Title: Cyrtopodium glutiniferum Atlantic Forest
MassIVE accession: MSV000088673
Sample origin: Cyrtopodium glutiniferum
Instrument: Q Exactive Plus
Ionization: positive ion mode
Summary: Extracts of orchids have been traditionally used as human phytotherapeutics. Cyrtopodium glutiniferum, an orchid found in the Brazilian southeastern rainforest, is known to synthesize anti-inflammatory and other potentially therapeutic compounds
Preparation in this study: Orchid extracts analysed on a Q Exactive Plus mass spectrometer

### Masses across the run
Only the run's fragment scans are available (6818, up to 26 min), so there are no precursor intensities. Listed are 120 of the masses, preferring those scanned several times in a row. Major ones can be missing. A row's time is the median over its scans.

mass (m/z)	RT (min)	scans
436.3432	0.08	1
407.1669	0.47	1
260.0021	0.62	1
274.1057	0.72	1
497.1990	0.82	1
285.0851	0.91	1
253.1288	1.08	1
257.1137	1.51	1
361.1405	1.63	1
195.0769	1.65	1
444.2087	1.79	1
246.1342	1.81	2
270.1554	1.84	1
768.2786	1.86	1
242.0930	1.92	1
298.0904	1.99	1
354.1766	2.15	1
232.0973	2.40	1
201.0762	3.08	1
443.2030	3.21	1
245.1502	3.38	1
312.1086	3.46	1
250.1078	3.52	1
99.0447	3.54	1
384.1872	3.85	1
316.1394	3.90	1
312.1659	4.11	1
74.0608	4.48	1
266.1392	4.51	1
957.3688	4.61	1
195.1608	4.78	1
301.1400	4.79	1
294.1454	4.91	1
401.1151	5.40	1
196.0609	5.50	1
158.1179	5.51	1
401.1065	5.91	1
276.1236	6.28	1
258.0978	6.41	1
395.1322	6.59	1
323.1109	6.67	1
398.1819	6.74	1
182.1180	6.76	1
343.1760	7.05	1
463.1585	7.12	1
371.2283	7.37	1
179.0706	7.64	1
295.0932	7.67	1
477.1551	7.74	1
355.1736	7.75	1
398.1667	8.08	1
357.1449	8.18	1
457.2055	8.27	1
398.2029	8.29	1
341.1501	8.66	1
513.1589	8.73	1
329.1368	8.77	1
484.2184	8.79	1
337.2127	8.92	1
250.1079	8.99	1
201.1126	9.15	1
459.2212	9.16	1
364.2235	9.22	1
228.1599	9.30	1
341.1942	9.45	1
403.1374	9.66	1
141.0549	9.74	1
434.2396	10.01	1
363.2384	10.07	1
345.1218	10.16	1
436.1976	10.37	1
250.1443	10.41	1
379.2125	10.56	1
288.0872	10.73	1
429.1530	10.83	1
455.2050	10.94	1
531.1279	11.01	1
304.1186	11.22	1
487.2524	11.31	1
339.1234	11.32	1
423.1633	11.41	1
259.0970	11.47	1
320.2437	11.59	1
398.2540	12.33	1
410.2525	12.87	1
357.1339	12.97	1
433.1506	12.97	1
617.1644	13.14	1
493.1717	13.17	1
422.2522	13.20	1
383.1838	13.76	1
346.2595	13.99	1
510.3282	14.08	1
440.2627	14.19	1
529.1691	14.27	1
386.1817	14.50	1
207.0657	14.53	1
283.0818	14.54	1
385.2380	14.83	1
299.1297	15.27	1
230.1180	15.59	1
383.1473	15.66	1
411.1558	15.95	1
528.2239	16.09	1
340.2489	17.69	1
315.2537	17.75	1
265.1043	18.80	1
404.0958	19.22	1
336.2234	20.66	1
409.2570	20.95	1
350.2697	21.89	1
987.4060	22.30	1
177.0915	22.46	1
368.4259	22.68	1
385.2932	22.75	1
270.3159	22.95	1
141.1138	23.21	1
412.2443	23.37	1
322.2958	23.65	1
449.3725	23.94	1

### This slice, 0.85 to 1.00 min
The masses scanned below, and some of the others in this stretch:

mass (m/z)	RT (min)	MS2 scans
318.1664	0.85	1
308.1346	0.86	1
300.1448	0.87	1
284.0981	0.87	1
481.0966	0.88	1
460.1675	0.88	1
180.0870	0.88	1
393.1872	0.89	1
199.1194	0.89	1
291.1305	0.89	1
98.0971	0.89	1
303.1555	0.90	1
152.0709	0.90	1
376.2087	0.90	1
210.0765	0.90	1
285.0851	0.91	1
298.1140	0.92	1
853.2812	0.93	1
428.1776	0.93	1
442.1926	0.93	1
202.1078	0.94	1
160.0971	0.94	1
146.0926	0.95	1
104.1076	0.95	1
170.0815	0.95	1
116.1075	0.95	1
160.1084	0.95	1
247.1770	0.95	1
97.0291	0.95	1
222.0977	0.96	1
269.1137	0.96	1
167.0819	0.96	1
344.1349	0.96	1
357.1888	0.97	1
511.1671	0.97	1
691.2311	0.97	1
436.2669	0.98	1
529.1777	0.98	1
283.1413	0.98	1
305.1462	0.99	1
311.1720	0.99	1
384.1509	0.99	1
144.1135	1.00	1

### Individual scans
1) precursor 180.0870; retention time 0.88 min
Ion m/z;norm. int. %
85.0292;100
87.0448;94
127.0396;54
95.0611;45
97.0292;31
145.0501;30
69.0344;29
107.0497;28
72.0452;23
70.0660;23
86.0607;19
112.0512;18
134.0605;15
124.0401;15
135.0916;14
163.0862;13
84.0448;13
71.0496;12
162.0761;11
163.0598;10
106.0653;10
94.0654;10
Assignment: The ion is C6H14NO5+. Estimated probability 0.99.
Annotated peaks:
  69.0344 C4H5O+
  70.0660 C4H8N+
  71.0496 C4H7O+
  72.0452 C3H6NO+
  84.0448 C4H6NO+
  85.0292 C4H5O2+
  86.0607 C4H8NO+ loss of C2H6O4
  87.0448 C4H7O2+ loss of C2H7NO3
  97.0292 C5H5O2+
  127.0396 C6H7O3+ loss of 2 H2O + NH3
  145.0501 C6H9O4+ loss of H2O + NH3
  162.0761 C6H12NO4+ loss of H2O

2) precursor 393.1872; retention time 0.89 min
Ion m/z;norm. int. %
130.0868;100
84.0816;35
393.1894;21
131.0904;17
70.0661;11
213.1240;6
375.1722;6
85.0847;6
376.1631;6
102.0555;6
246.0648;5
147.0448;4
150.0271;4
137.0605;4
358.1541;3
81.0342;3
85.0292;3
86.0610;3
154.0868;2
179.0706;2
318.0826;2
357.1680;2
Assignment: Ranked ion formulas (unconfirmed): C16H29N2O9+, score 0.79. Assuming C16H29N2O9+: fragments: 376.1631 C16H26NO9+, 213.1240 C10H17N2O3+, 130.0868 C6H12NO2+, 102.0555 C4H8NO2+, 84.0816 C5H10N+, 70.0661 C4H8N+. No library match.

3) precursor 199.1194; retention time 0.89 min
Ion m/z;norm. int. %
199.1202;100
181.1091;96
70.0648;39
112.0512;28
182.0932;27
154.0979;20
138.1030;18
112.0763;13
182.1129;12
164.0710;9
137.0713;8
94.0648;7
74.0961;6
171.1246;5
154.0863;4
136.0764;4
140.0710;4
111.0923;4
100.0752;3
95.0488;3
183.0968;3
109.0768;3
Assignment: The ion is C8H15N4O2+. Estimated probability 0.99.
Annotated peaks:
  70.0648 C4H8N+
  74.0961 C4H12N+
  94.0648 C6H8N+
  112.0512 C4H6N3O+ loss of C4H9NO
  112.0763 C6H10NO+ loss of C2H5N3O
  137.0713 C7H9N2O+ loss of CH6N2O
  138.1030 C7H12N3+ loss of CH3NO2
  140.0710 C7H10NO2+ loss of CH5N3
  154.0979 C7H12N3O+ loss of CH3NO
  171.1246 C7H15N4O+ loss of CO
  181.1091 C8H13N4O+ loss of H2O
  182.0932 C8H12N3O2+ loss of NH3
  199.1202 precursor

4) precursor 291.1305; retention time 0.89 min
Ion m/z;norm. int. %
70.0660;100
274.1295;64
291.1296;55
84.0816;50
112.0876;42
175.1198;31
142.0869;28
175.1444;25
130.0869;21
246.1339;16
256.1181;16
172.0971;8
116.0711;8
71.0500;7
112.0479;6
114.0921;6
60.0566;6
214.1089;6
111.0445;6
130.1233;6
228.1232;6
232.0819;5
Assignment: Low-mass fragments fit 142.0869 C7H12NO2+, 130.1233 C7H16NO+, 130.0869 C6H12NO2+, 116.0711 C5H10NO2+, 114.0921 C6H12NO+, 112.0876 C5H10N3+, 111.0445 C6H7O2+, 84.0816 C5H10N+. Commonly read as 84.0816 (lysine or pipecolate immonium), though other structures fit. No confident formula. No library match.

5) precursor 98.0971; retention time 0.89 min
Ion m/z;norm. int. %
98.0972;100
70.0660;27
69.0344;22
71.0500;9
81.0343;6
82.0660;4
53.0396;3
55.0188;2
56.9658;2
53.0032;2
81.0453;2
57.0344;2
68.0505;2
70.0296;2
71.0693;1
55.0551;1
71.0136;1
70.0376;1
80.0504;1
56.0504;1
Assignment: C6H12N+; most likely C6H11N as [M+H]+. No structure assigned.

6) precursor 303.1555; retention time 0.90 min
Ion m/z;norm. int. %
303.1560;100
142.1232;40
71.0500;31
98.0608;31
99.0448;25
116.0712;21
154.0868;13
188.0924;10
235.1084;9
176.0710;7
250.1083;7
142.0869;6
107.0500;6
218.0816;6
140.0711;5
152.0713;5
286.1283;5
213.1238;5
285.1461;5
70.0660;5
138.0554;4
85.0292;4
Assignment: [M+H]+ of C13H22N2O6; probably Mycosporine glutaminol, COC1=C(NC(CO)CCC(N)=O)CC(O)(CO)CC1=O or a near isomer. Estimated probability 0.76.
Possible structures for C13H22N2O6 [M+H]+ (probability):
  Mycosporine glutaminol, COC1=C(NC(CO)CCC(N)=O)CC(O)(CO)CC1=O (0.33)
  Mycosporine-ornithine, COC1=C(NCCCC(N)C(=O)O)CC(O)(CO)CC1=O (0.05)
  something else (0.62)
Annotated peaks:
  70.0660 C4H8N+
  71.0500 C4H7O+
  85.0292 C4H5O2+
  98.0608 C5H8NO+
  99.0448 C5H7O2+
  107.0500 C7H7O+
  116.0712 C5H10NO2+
  138.0554 C7H8NO2+
  140.0711 C7H10NO2+
  142.0869 C7H12NO2+
  142.1232 C8H16NO+
  152.0713 C8H10NO2+
  154.0868 C8H12NO2+
  176.0710 C10H10NO2+
  188.0924 C8H14NO4+
  213.1238 C10H17N2O3+ loss of C3H6O3
  218.0816 C12H12NO3+
  235.1084 C12H15N2O3+
  250.1083 C13H16NO4+ loss of 2 H2O + NH3
  285.1461 C13H21N2O5+ loss of H2O
  303.1560 precursor

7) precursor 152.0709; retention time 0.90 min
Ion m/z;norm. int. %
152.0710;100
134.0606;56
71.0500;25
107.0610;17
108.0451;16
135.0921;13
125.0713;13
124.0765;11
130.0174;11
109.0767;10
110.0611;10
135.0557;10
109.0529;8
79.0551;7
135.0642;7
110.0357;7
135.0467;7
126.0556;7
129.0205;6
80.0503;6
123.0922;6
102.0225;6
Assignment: C8H10NO2+; most likely C8H9NO2 as [M+H]+. No structure assigned. Estimated probability 0.77.
Possible structures (probability):
  2-Amino-3-methylbenzoic acid, Cc1cccc(C(=O)O)c1N as [M+H]+ (0.11)
  pyridoxine, Cc1ncc(CO)c(CO)c1O as [M+H-H2O]+ (0.04)
  4-methyl-1,4-dihydropyridine-3,5-dicarbaldehyde, CC1C(C=O)=CNC=C1C=O as [M+H]+ (0.04)
  something else (0.81)
Annotated peaks:
  71.0500 C4H7O+ loss of C4H3NO
  79.0551 C6H7+ loss of C2H3NO2
  80.0503 C5H6N+ loss of C3H4O2
  108.0451 C6H6NO+ loss of C2H4O
  109.0529 C6H7NO+•
  110.0611 C6H8NO+ loss of C2H2O
  124.0765 C7H10NO+ loss of CO
  126.0556 C6H8NO2+ loss of C2H2
  134.0606 C8H8NO+ loss of H2O
  152.0710 precursor

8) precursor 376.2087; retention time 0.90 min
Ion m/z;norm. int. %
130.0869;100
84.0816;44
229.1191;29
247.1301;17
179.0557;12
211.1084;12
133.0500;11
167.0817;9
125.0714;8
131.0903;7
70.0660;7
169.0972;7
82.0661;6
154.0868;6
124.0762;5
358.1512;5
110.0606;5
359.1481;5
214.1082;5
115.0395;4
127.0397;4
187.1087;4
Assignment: Low-mass fragments fit 154.0868 C8H12NO2+, 133.0500 C5H9O4+, 130.0869 C6H12NO2+, 125.0714 C6H9N2O+, 124.0762 C7H10NO+, 84.0816 C5H10N+, 70.0660 C4H8N+. Commonly read as 84.0816 (lysine or pipecolate immonium), though other structures fit. Ranked ion formulas (unconfirmed): C16H30N3O7+, score 0.49. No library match.

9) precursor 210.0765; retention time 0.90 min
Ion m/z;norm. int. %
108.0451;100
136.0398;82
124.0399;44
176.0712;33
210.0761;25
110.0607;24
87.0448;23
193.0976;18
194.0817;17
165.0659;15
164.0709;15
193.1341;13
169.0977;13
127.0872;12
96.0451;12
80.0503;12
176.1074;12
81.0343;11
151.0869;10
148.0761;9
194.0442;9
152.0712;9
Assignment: C10H12NO4+; most likely C10H11NO4 as [M+H]+. No structure assigned. Estimated probability 0.87.
Annotated peaks:
  80.0503 C5H6N+
  81.0343 C5H5O+
  87.0448 C4H7O2+
  96.0451 C5H6NO+
  108.0451 C6H6NO+
  110.0607 C6H8NO+
  124.0399 C6H6NO2+ loss of C4H6O2
  136.0398 C7H6NO2+ loss of C3H6O2
  148.0761 C9H10NO+ loss of CH2O3
  152.0712 C8H10NO2+ loss of C2H2O2
  164.0709 C9H10NO2+ loss of CH2O2
  210.0761 precursor

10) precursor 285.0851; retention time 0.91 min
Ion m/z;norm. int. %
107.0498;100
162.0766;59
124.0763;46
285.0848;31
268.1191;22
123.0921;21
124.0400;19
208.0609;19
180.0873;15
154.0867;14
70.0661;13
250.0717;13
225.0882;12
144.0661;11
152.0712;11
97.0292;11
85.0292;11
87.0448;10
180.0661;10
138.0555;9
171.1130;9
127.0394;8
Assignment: Precursor loses C2H8NO4P to 144.0661. Low-mass fragments fit 154.0867 C8H12NO2+, 152.0712 C8H10NO2+, 144.0661 C6H10NO3+, 138.0555 C7H8NO2+, 127.0394 C6H7O3+, 124.0763 C7H10NO+, 124.0400 C6H6NO2+, 123.0921 C7H11N2+, 107.0498 C7H7O+, 97.0292 C5H5O2+, 87.0448 C4H7O2+, 85.0292 C4H5O2+. Ranked ion formulas (unconfirmed): C8H18N2O7P+, score 0.14. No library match.

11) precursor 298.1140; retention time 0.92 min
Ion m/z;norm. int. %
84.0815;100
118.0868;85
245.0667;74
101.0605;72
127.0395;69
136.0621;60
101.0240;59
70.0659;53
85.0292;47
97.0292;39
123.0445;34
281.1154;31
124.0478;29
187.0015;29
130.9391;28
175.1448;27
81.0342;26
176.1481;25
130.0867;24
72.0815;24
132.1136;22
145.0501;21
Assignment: The ion is C10H20NO9+. Estimated probability 0.99.
Annotated peaks:
  81.0342 C5H5O+
  85.0292 C4H5O2+
  97.0292 C5H5O2+
  101.0240 C4H5O3+
  101.0605 C5H9O2+
  123.0445 C7H7O2+
  127.0395 C6H7O3+
  145.0501 C6H9O4+
  245.0667 C10H13O7+ loss of 2 H2O + NH3

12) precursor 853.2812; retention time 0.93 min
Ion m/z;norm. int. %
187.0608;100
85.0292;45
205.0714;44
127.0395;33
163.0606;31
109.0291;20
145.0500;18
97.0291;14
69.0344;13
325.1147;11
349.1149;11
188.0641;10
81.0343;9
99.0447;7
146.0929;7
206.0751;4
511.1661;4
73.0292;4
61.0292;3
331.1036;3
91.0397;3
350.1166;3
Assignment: Ion formula probably C32H53O26+. Estimated probability 0.79.
Annotated peaks:
  69.0344 C4H5O+
  81.0343 C5H5O+
  85.0292 C4H5O2+
  97.0291 C5H5O2+
  99.0447 C5H7O2+
  109.0291 C6H5O2+
  127.0395 C6H7O3+
  145.0500 C6H9O4+
  163.0606 C6H11O5+
  187.0608 C8H11O5+
  205.0714 C8H13O6+
  325.1147 C12H21O10+
  349.1149 C14H21O10+

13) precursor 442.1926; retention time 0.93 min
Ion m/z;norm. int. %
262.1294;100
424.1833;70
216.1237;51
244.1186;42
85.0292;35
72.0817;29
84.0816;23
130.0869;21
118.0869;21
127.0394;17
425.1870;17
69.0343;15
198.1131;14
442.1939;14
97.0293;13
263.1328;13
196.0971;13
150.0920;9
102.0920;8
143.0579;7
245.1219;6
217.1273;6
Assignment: The ion is C17H32NO12+. Estimated probability 1.00.
Annotated peaks:
  69.0343 C4H5O+
  72.0817 C4H10N+
  84.0816 C5H10N+
  85.0292 C4H5O2+
  97.0293 C5H5O2+
  102.0920 C5H12NO+
  118.0869 C5H12NO2+
  127.0394 C6H7O3+
  130.0869 C6H12NO2+
  150.0920 C9H12NO+
  196.0971 C10H14NO3+
  198.1131 C10H16NO3+
  216.1237 C10H18NO4+
  244.1186 C11H18NO5+
  262.1294 C11H20NO6+
  424.1833 C17H30NO11+ loss of H2O
  442.1939 precursor

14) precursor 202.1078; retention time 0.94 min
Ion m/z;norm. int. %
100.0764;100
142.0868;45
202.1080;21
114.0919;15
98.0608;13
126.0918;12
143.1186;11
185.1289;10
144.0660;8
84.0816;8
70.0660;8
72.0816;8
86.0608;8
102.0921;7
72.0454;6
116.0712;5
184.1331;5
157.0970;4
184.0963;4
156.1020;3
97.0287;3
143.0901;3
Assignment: The ion is C9H16NO4+. Estimated probability 1.00.
Annotated peaks:
  70.0660 C4H8N+
  72.0454 C3H6NO+
  72.0816 C4H10N+
  84.0816 C5H10N+
  86.0608 C4H8NO+
  98.0608 C5H8NO+
  100.0764 C5H10NO+
  102.0921 C5H12NO+
  114.0919 C6H12NO+ loss of C3H4O3
  116.0712 C5H10NO2+ loss of C4H6O2
  126.0918 C7H12NO+ loss of C2H4O3
  142.0868 C7H12NO2+ loss of C2H4O2
  144.0660 C6H10NO3+ loss of C3H6O
  202.1080 precursor

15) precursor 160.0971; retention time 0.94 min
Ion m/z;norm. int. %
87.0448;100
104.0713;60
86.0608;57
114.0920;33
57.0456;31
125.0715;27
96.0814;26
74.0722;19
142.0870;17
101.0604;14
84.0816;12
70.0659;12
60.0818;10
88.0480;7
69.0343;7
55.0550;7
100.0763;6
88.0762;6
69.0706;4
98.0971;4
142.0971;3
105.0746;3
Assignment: C7H14NO3+; most likely C7H13NO3 as [M+H]+. No structure assigned. Estimated probability 0.94.
Annotated peaks:
  55.0550 C4H7+
  60.0818 C3H10N+
  69.0343 C4H5O+ loss of C3H9NO2
  69.0706 C5H9+ loss of C2H5NO3
  70.0659 C4H8N+ loss of C3H6O3
  84.0816 C5H10N+ loss of C2H4O3
  86.0608 C4H8NO+ loss of C3H6O2
  87.0448 C4H7O2+ loss of C3H7NO
  88.0762 C4H10NO+ loss of C3H4O2
  96.0814 C6H10N+ loss of CH2O2 + H2O
  98.0971 C6H12N+ loss of CH2O3
  100.0763 C5H10NO+ loss of C2H4O2
  101.0604 C5H9O2+ loss of C2H5NO
  104.0713 C4H10NO2+ loss of C3H4O
  114.0920 C6H12NO+ loss of CH2O2
  142.0870 C7H12NO2+ loss of H2O

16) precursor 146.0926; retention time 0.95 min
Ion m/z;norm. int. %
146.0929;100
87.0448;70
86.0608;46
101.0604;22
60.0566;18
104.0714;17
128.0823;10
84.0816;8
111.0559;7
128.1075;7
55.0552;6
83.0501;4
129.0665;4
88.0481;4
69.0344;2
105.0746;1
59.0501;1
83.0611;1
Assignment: [M+H]+ of 4-guanidinobutanoic acid (C5H11N3O2); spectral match. C(=N)(N)NCCCC(=O)O. Compound class: Organic acids and derivatives / Carboxylic acids and derivatives.
Annotated peaks:
  69.0344 C4H5O+ loss of CH7N3O
  83.0611 C4H7N2+ loss of CH5NO2
  86.0608 C4H8NO+ loss of CH4N2O
  87.0448 C4H7O2+ from *CCCC(=O)O
  104.0714 C4H10NO2+ loss of CH2N2
  111.0559 C5H7N2O+ loss of H2O + NH3
  128.0823 C5H10N3O+ loss of H2O
  129.0665 C5H9N2O2+ loss of NH3
  146.0929 precursor

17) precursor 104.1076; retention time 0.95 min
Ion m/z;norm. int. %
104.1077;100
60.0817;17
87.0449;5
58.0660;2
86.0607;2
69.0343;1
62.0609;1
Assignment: [M]+ of C5H14NO; a weak lead is Choline, C[N+](C)(C)CCO or something close to it. Estimated probability 0.66. Likely class: Organonitrogen compounds.
Possible structures for C5H14NO [M]+ (probability):
  Choline, C[N+](C)(C)CCO (0.46)
  something else (0.54)
Annotated peaks:
  58.0660 C3H8N+ loss of C2H6O
  60.0817 C3H10N+ loss of C2H4O
  62.0609 C2H8NO+ loss of C3H6
  104.1077 precursor

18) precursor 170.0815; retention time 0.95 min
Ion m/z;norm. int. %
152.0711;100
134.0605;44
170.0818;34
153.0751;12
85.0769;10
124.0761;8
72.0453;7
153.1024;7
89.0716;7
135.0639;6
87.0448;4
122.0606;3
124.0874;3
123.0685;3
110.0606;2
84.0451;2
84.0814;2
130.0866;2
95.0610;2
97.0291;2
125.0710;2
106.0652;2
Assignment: C8H12NO3+; most likely C8H11NO3 as [M+H]+. No structure assigned. Estimated probability 0.95.
Possible structures for C8H11NO3 [M+H]+ (probability):
  pyridoxine, Cc1ncc(CO)c(CO)c1O (0.33)
  something else (0.67)
Annotated peaks:
  72.0453 C3H6NO+ loss of C5H6O2
  124.0761 C7H10NO+ loss of CH2O2
  134.0605 C8H8NO+ loss of 2 H2O
  152.0711 C8H10NO2+ loss of H2O
  170.0818 precursor

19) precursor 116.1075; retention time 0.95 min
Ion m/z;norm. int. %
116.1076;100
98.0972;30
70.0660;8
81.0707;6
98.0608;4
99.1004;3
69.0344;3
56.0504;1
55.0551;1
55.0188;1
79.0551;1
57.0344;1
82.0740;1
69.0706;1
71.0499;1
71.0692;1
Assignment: The ion is C6H14NO+. Estimated probability 1.00.
Annotated peaks:
  56.0504 C3H6N+ loss of C3H8O
  70.0660 C4H8N+ loss of C2H6O
  81.0707 C6H9+ loss of H2O + NH3
  98.0972 C6H12N+ loss of H2O
  116.1076 precursor

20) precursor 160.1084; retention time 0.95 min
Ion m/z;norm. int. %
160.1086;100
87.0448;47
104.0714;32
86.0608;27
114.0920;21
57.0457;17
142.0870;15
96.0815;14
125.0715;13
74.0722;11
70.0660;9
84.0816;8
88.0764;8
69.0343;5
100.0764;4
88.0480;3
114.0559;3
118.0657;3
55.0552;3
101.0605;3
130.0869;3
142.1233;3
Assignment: Tentatively 4-[(N'-methylcarbamimidoyl)amino]butanoic acid, CN=C(N)NCCCC(=O)O (C6H13N3O2, [M+H]+). Estimated probability 0.58.
Possible structures for C6H13N3O2 [M+H]+ (probability):
  4-[(N'-methylcarbamimidoyl)amino]butanoic acid, CN=C(N)NCCCC(=O)O (0.58)
  something else (0.42)
Annotated peaks:
  55.0552 C4H7+
  57.0457 C2H5N2+
  69.0343 C4H5O+ loss of C2H9N3O
  70.0660 C4H8N+ loss of C2H6N2O2
  84.0816 C5H10N+ loss of CH4N2O2
  86.0608 C4H8NO+ loss of C2H6N2O
  87.0448 C4H7O2+ loss of C2H7N3
  88.0764 C4H10NO+ loss of C2H4N2O
  100.0764 C5H10NO+ loss of CH4N2O
  101.0605 C5H9O2+ loss of CH5N3
  104.0714 C4H10NO2+ loss of C2H4N2
  114.0559 C5H8NO2+ loss of CH6N2
  125.0715 C6H9N2O+ loss of H2O + NH3
  160.1086 precursor

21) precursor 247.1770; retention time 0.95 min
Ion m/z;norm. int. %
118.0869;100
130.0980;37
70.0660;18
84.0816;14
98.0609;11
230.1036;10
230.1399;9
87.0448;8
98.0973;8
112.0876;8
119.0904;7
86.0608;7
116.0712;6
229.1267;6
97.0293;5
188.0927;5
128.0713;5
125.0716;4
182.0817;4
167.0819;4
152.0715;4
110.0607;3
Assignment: Low-mass fragments fit 130.0980 C5H12N3O+, 118.0869 C5H12NO2+, 116.0712 C5H10NO2+, 112.0876 C5H10N3+, 98.0973 C6H12N+, 98.0609 C5H8NO+, 86.0608 C4H8NO+, 84.0816 C5H10N+. Ranked ion formulas (unconfirmed): C10H23N4O3+, score 0.24. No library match.

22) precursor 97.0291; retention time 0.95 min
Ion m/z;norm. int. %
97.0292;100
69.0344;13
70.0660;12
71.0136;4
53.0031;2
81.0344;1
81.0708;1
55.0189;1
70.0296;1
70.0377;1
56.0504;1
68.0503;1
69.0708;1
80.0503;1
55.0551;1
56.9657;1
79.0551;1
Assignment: Precursor loses CO to 69.0344. Low-mass fragments fit 81.0344 C5H5O+, 71.0136 C3H3O2+. No confident formula. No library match.

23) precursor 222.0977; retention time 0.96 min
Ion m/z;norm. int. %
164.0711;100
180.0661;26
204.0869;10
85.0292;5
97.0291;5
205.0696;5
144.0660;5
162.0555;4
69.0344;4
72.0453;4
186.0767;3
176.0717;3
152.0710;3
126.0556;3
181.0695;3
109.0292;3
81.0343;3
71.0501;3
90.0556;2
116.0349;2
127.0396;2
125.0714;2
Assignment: The ion is C8H16NO6+. Some main peaks are unassigned, so the spectrum may be mixed.

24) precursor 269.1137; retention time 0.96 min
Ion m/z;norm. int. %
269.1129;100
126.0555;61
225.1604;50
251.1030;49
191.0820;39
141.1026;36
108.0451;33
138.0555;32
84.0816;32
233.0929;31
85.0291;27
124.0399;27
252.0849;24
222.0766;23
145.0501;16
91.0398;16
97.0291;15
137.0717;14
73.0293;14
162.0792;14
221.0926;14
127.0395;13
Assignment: Precursor loses H2O to 251.1030, 2 H2O to 233.0929, C5H8O4 to 137.0717. Low-mass fragments fit 145.0501 C6H9O4+, 141.1026 C7H13N2O+, 138.0555 C7H8NO2+, 137.0717 C7H9N2O+, 127.0395 C6H7O3+, 126.0555 C6H8NO2+, 124.0399 C6H6NO2+, 108.0451 C6H6NO+, 97.0291 C5H5O2+, 91.0398 C3H7O3+, 85.0291 C4H5O2+, 84.0816 C5H10N+, 73.0293 C3H5O2+. Commonly read as 84.0816 (lysine or pipecolate immonium), though other structures fit. No confident formula. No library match.

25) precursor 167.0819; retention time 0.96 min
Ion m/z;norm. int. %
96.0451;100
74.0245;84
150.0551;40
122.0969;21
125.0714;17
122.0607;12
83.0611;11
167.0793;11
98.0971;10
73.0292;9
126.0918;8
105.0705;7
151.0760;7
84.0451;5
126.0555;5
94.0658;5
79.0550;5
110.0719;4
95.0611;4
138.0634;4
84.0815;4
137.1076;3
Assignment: The ion is C8H11N2O2+. Estimated probability 0.99.
Annotated peaks:
  73.0292 C3H5O2+ loss of C5H6N2
  74.0245 C2H4NO2+ loss of C6H7N
  79.0550 C6H7+ loss of C2H4N2O2
  83.0611 C4H7N2+ loss of C4H4O2
  84.0451 C4H6NO+ loss of C4H5NO
  94.0658 C6H8N+ loss of C2H3NO2
  96.0451 C5H6NO+ loss of C3H5NO
  122.0607 C7H8NO+ loss of CH3NO
  125.0714 C6H9N2O+ loss of C2H2O
  126.0555 C6H8NO2+ loss of C2H3N
  150.0551 C8H8NO2+ loss of NH3

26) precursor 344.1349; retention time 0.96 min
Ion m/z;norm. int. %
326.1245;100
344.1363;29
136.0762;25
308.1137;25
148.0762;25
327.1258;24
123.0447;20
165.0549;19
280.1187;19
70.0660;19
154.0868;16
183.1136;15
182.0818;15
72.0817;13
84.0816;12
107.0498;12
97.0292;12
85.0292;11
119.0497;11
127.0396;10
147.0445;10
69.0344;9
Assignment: C15H22NO8+; most likely C15H21NO8 as [M+H]+. No structure assigned. Estimated probability 0.94. Likely class: Carboxylic acids and derivatives.
Possible structures for C15H21NO8 [M+H]+ (probability):
  N-(1-deoxy-fructopyranos-1-yl)-tyrosine betaine, O=C(O)C(Cc1ccc(O)cc1)NCC1(O)OCC(O)C(O)C1O (0.18)
  N-Fructosyl tyrosine, O=C(O)C(Cc1ccc(O)cc1)NCC1(O)OC(CO)C(O)C1O (0.17)
  O=C(O)C(Cc1ccc(O)cc1)NCC(=O)C(O)C(O)C(O)CO (0.03)
  something else (0.62)
Annotated peaks:
  69.0344 C4H5O+
  70.0660 C4H8N+
  72.0817 C4H10N+
  84.0816 C5H10N+
  85.0292 C4H5O2+
  97.0292 C5H5O2+
  107.0498 C7H7O+
  119.0497 C8H7O+
  123.0447 C7H7O2+
  127.0396 C6H7O3+
  136.0762 C8H10NO+
  147.0445 C9H7O2+
  148.0762 C9H10NO+
  154.0868 C8H12NO2+
  165.0549 C9H9O3+
  182.0818 C9H12NO3+
  280.1187 C14H18NO5+ loss of CH2O2 + H2O
  308.1137 C15H18NO6+ loss of 2 H2O
  326.1245 C15H20NO7+ loss of H2O
  344.1363 precursor

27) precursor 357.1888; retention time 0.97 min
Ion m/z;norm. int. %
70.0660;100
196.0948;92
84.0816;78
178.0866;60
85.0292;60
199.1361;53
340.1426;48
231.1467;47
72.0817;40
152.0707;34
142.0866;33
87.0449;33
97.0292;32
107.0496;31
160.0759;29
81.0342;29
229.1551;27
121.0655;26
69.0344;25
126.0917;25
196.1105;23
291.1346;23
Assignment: Low-mass fragments fit 142.0866 C7H12NO2+, 126.0917 C7H12NO+, 121.0655 C8H9O+, 107.0496 C7H7O+, 97.0292 C5H5O2+, 87.0449 C4H7O2+, 85.0292 C4H5O2+, 84.0816 C5H10N+, 81.0342 C5H5O+. Commonly read as 84.0816 (lysine or pipecolate immonium), though other structures fit. No confident formula. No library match.

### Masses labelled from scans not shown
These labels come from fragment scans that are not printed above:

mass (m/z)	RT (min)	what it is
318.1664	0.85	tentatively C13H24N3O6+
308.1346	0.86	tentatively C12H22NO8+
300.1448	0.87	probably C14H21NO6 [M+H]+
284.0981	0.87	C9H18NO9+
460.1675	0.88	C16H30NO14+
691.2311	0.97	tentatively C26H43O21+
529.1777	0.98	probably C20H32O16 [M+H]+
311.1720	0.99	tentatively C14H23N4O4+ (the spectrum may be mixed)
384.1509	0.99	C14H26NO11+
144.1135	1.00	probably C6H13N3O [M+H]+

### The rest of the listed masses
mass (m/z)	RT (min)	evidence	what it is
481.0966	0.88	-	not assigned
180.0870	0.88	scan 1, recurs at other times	C6H14NO5+ (perhaps background, or a peak's tail)
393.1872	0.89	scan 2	not assigned
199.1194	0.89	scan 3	C8H15N4O2+
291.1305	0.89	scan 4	not assigned
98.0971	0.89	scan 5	probably C6H11N [M+H]+
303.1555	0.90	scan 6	likely Mycosporine glutaminol or an isomer, C13H22N2O6 [M+H]+
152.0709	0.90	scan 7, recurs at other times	probably C8H9NO2 [M+H]+ (perhaps background, or a peak's tail)
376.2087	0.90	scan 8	not assigned
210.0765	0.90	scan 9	probably C10H11NO4 [M+H]+
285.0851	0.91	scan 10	not assigned
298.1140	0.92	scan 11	C10H20NO9+
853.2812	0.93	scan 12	tentatively C32H53O26+
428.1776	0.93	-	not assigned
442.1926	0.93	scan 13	C17H32NO12+
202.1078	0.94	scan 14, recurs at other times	C9H16NO4+ (perhaps background, or a peak's tail)
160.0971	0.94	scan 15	probably C7H13NO3 [M+H]+
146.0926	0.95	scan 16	putatively 4-guanidinobutanoic acid, C5H11N3O2 [M+H]+
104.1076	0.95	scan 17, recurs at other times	tentatively Choline or an isomer, C5H14NO [M]+ (perhaps background, or a peak's tail)
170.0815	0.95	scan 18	probably C8H11NO3 [M+H]+
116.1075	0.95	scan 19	C6H14NO+
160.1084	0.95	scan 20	tentatively 4-[(N'-methylcarbamimidoyl)amino]butanoic acid, C6H13N3O2 [M+H]+
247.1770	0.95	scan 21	not assigned
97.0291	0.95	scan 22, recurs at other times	not assigned (perhaps background, or a peak's tail)
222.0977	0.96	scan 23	probably C8H16NO6+ (the spectrum may be mixed)
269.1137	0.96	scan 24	not assigned
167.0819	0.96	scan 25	C8H11N2O2+
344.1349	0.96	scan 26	probably C15H21NO8 [M+H]+
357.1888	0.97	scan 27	not assigned
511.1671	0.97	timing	probably [M+H-H2O]+ of the molecule that gives 529.1777 (C20H32O16)
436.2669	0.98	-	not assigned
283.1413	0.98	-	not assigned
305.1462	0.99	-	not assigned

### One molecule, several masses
- At 0.98 min, 2 masses probably come from one molecule, C20H32O16: 529.1777 [M+H]+ and 511.1671 [M+H-H2O]+.